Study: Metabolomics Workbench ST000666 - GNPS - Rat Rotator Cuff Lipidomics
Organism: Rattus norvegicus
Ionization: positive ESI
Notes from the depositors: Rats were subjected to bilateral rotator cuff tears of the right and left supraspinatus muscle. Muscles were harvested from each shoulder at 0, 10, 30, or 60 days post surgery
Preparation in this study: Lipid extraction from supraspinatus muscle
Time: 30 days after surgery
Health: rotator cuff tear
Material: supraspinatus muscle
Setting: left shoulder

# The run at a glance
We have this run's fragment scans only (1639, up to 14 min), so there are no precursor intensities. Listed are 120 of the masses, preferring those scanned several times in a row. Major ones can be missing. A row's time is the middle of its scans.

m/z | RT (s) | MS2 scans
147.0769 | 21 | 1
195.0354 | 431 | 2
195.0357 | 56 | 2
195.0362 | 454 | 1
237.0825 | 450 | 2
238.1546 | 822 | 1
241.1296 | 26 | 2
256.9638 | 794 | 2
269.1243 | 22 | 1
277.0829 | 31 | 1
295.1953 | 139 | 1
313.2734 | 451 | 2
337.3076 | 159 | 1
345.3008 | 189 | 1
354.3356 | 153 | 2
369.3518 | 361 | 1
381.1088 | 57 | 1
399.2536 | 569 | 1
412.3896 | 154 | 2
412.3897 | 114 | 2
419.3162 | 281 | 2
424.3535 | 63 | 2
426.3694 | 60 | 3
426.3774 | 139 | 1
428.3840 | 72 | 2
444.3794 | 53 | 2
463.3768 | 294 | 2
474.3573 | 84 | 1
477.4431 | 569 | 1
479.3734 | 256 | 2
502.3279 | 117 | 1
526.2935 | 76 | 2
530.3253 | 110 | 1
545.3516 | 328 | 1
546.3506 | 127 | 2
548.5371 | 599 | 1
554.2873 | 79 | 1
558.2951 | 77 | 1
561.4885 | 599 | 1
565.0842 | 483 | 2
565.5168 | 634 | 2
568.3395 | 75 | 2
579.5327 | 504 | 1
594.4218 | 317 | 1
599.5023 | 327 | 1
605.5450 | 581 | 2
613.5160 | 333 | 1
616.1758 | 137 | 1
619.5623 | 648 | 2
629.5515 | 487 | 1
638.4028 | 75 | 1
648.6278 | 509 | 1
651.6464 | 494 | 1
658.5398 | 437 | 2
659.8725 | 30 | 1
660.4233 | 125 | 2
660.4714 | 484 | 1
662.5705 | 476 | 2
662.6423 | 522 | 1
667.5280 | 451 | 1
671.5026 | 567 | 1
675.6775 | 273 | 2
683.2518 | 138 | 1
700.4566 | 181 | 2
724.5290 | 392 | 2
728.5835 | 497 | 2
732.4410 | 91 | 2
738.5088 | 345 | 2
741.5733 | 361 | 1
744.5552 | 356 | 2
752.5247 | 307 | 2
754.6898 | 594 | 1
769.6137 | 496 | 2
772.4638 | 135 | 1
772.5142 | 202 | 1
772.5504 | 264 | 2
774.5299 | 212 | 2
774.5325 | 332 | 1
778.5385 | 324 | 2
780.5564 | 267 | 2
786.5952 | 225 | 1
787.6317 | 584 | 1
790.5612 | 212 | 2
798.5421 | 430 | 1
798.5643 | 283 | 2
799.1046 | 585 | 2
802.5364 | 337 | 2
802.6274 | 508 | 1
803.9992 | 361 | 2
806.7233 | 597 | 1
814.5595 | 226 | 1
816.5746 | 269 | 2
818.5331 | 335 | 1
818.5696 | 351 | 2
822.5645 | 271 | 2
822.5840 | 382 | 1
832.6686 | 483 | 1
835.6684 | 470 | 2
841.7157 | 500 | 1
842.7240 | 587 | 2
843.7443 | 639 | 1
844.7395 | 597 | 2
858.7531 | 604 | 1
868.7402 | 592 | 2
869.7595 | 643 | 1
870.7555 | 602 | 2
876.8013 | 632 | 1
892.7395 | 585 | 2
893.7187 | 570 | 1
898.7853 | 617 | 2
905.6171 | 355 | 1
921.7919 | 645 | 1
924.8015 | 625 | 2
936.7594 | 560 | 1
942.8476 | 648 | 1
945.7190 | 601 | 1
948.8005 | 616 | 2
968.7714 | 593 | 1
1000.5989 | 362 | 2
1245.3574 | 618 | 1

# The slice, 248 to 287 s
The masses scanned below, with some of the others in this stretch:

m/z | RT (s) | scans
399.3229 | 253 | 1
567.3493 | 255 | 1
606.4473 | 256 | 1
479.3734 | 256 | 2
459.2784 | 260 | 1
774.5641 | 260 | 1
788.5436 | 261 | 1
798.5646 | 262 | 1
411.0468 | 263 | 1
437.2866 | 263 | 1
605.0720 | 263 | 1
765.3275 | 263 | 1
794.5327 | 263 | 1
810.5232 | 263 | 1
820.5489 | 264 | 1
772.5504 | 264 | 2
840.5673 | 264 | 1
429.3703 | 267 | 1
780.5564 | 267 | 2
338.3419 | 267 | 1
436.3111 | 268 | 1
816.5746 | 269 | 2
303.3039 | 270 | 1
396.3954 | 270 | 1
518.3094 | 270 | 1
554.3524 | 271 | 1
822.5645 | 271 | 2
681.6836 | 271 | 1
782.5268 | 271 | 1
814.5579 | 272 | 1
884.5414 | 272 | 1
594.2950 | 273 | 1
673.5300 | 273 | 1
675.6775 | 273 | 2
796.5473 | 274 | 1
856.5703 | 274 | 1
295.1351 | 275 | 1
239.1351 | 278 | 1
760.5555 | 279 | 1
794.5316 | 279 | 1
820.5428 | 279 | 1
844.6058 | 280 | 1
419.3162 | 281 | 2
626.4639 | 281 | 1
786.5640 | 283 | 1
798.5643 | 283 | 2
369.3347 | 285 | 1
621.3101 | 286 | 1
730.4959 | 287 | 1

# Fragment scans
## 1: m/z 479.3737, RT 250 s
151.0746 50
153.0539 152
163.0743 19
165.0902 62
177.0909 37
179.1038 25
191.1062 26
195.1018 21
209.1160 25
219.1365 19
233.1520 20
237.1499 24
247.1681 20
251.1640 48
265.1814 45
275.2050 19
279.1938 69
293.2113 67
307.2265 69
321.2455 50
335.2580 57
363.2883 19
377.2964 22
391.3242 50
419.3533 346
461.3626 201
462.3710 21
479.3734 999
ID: C29H51O5+; most likely C29H50O5 as [M+H]+. No structure assigned. (p = 0.83).
Fragment ions:
479.3734 precursor
461.3626 C29H49O4+
419.3533 C27H47O3+
363.2883 C23H39O3+
335.2580 C21H35O3+
307.2265 C19H31O3+
293.2113 C18H29O3+
265.1814 C16H25O3+
251.1640 C15H23O3+
247.1681 C16H23O2+
237.1499 C14H21O3+
195.1018 C11H15O3+
191.1062 C12H15O2+
177.0909 C11H13O2+
165.0902 C10H13O2+
153.0539 C8H9O3+
151.0746 C9H11O2+

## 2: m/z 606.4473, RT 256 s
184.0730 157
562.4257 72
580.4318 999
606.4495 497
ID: C32H65NO7P+; most likely C32H64NO7P as [M+H]+. No structure assigned. (p = 0.97). Likely class: Glycerophospholipids.
Fragment ions:
606.4495 precursor
580.4318 C30H63NO7P+
562.4257 C30H61NO6P+

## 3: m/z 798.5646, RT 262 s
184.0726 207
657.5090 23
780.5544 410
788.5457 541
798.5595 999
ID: Best ion formula, uncertain: C44H81NO9P+. (p = 0.64).
Fragment ions:
798.5595 precursor
780.5544 C44H79NO8P+

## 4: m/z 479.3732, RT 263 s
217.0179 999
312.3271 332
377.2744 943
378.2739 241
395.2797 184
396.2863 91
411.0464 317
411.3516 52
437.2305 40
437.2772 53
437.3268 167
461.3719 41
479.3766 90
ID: Best ion formula, uncertain: C29H51O5+. Much of the strong signal is not assigned to this ion.

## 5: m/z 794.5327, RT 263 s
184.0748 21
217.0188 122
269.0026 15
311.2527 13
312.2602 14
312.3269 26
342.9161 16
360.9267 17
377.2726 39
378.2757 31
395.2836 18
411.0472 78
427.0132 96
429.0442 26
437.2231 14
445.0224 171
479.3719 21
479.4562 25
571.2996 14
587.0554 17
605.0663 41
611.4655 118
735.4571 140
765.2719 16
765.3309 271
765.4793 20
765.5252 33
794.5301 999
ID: Best ion formula, uncertain: C42H78NNaO9P+. This ion alone may not settle the call.

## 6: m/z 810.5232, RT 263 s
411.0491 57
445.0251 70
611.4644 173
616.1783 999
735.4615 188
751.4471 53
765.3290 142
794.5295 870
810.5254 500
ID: Ion formula C42H78NNaO10P+; adduct and structure open. This ion alone may not settle the call.

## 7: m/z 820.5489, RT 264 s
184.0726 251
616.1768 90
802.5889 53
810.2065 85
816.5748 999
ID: Best ion formula, uncertain: C46H79NO9P+.

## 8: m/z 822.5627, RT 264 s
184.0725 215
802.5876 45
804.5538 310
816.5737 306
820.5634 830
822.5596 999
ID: Best ion formula, uncertain: C46H81NO9P+. This scan alone may not settle the call.

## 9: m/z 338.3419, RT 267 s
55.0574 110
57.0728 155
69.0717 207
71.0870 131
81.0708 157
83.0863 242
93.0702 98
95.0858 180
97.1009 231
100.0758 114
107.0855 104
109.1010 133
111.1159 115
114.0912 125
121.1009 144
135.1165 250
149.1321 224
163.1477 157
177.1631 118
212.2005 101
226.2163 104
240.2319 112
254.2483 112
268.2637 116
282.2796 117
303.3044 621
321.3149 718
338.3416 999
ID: [M+H]+ of FA 22:1 amide, C22H43NO; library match, given at the level the spectrum supports.
Fragment ions:
338.3416 precursor
321.3149 C22H41O+
303.3044 C22H39+
254.2483 C16H32NO+
240.2319 C15H30NO+
226.2163 C14H28NO+
212.2005 C13H26NO+
177.1631 C13H21+
163.1477 C12H19+
149.1321 C11H17+
135.1165 C10H15+
121.1009 C9H13+
114.0912 C6H12NO+
111.1159 C8H15+
109.1010 C8H13+
107.0855 C8H11+
100.0758 C5H10NO+
97.1009 C7H13+
95.0858 C7H11+
93.0702 C7H9+
83.0863 C6H11+
81.0708 C6H9+

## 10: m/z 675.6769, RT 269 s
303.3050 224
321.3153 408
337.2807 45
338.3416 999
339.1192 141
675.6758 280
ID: Ion formula C44H87N2O2+; adduct and structure open. (p = 0.98).
Fragment ions:
675.6758 precursor
338.3416 C22H44NO+
321.3153 C22H41O+
303.3050 C22H39+

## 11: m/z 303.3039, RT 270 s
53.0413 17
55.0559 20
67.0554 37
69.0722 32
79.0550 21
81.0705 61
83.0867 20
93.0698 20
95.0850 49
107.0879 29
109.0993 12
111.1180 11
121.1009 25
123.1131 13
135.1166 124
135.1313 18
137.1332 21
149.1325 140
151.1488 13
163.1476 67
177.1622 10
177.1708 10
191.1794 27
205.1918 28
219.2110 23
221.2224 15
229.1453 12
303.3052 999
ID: Ion formula C22H39+; adduct and structure open. May be an in-source fragment. (p = 1.00).
Fragment ions:
303.3052 precursor
219.2110 C16H27+
191.1794 C14H23+
163.1476 C12H19+
151.1488 C11H19+
149.1325 C11H17+
137.1332 C10H17+
135.1166 C10H15+
121.1009 C9H13+
95.0850 C7H11+
93.0698 C7H9+
81.0705 C6H9+
79.0550 C6H7+

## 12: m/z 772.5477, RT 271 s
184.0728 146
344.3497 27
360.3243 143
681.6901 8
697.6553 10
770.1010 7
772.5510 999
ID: Tentatively the lipid PC 34:3;O (C42H78NO9P, [M+H]+). This scan alone may not settle the call. (p = 0.60).
Fragment ions:
772.5510 precursor
360.3243 C24H42NO+

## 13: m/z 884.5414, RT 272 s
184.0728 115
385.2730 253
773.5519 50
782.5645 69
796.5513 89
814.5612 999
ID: Best ion formula, uncertain: C48H80NNaO10P+. This ion alone may not settle the call.

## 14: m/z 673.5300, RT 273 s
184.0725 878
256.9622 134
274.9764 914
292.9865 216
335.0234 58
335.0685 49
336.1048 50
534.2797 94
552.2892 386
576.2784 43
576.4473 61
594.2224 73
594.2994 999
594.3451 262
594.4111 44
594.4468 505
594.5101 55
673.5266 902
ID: Fragments are those of a sphingomyelin. Mass fits SM 32:2;O2, C37H73N2O6P, as [M+H]+. Only the total of carbons and double bonds is known.

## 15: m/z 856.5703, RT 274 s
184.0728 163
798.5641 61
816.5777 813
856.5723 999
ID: Best ion formula, uncertain: C46H83NO11P+. (p = 0.56).
Fragment ions:
856.5723 precursor
798.5641 C44H81NO9P+

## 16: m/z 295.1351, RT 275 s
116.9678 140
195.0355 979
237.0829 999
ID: Ranked ion formulas (unconfirmed): C17H16FN4+ 0.10.

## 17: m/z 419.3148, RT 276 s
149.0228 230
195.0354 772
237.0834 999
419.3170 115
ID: Ion formula C26H43O4+; adduct and structure open. This scan alone may not settle the call. Much of the strong signal is not assigned to this ion.

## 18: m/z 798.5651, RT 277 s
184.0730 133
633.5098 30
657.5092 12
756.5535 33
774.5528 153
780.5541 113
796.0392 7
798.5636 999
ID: Best ion formula, uncertain: C44H81NO9P+. This scan alone may not settle the call. (p = 0.71).
Fragment ions:
798.5636 precursor
780.5541 C44H79NO8P+
756.5535 C42H79NO8P+
633.5098 C39H69O6+

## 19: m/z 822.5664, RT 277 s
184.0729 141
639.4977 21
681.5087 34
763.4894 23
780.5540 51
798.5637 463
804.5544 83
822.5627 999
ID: Ion formula C46H81NO9P+; adduct and structure open.

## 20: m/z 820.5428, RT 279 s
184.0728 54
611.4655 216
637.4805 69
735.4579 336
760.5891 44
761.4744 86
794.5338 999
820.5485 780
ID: Best ion formula, uncertain: C44H80NNaO9P+.

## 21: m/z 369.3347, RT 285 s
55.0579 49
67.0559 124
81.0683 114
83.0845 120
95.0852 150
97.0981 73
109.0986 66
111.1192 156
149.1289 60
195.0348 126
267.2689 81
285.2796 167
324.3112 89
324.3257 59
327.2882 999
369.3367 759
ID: Losses from the precursor: C3H6 to 327.2882. Low-mass fragments fit 95.0852 C7H11+. Ranked ion formulas (unconfirmed): C23H45O3+ 0.27.

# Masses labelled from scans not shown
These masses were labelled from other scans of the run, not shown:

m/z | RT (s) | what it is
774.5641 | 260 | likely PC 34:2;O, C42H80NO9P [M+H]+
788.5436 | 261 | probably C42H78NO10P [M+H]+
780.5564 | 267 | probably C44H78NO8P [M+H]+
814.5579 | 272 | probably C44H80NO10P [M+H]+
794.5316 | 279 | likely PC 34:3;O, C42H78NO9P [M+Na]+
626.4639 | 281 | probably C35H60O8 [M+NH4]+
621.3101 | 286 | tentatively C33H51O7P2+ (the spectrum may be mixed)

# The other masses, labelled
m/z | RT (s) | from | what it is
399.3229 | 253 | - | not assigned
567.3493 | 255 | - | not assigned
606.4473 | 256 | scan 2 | probably C32H64NO7P [M+H]+
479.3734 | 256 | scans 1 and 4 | probably C29H50O5 [M+H]+
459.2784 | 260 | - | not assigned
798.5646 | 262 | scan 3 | tentatively C44H81NO9P+
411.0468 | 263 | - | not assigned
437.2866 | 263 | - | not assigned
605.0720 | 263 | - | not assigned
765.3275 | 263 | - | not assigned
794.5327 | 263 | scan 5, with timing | probably [M+Na]+ of the molecule that gives 772.5504 (tentatively PC 34:3;O)
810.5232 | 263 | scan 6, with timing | probably [M+Na]+ of the molecule that gives 788.5436 (C42H78NO10P)
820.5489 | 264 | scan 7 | tentatively C46H79NO9P+
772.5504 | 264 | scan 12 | tentatively PC 34:3;O, C42H78NO9P [M+H]+
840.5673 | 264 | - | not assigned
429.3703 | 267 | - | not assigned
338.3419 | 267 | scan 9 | putatively FA 22:1 amide, C22H43NO [M+H]+, usually a lab contaminant
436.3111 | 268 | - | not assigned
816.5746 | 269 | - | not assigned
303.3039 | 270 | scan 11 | C22H39+
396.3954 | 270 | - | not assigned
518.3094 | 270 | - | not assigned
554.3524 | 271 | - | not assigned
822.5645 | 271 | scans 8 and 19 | tentatively C46H81NO9P+
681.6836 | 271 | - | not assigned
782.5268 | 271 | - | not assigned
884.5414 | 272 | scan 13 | tentatively C48H80NNaO10P+
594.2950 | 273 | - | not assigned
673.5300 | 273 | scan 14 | SM 32:2;O2, C37H73N2O6P [M+H]+
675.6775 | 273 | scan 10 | C44H87N2O2+
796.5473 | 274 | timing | probably [M+H-H2O]+ of the molecule that gives 814.5579 (C44H80NO10P)
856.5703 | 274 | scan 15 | tentatively C46H83NO11P+
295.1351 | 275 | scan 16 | not assigned
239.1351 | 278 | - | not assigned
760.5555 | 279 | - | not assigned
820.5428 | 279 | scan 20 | tentatively C44H80NNaO9P+
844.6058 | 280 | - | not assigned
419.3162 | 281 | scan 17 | probably C26H43O4+ (the spectrum may be mixed)
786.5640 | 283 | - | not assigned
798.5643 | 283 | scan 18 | tentatively C44H81NO9P+
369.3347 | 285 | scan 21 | not assigned
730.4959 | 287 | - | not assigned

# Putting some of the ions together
- At 261 s, 2 masses probably come from one molecule, C42H78NO10P: 788.5436 [M+H]+ and 810.5232 [M+Na]+.
- At 264 s, 2 masses probably come from one molecule, tentatively PC 34:3;O (C42H78NO9P): 772.5504 [M+H]+ and 794.5327 [M+Na]+.
- At 272 s, 2 masses probably come from one molecule, C44H80NO10P: 814.5579 [M+H]+ and 796.5473 [M+H-H2O]+.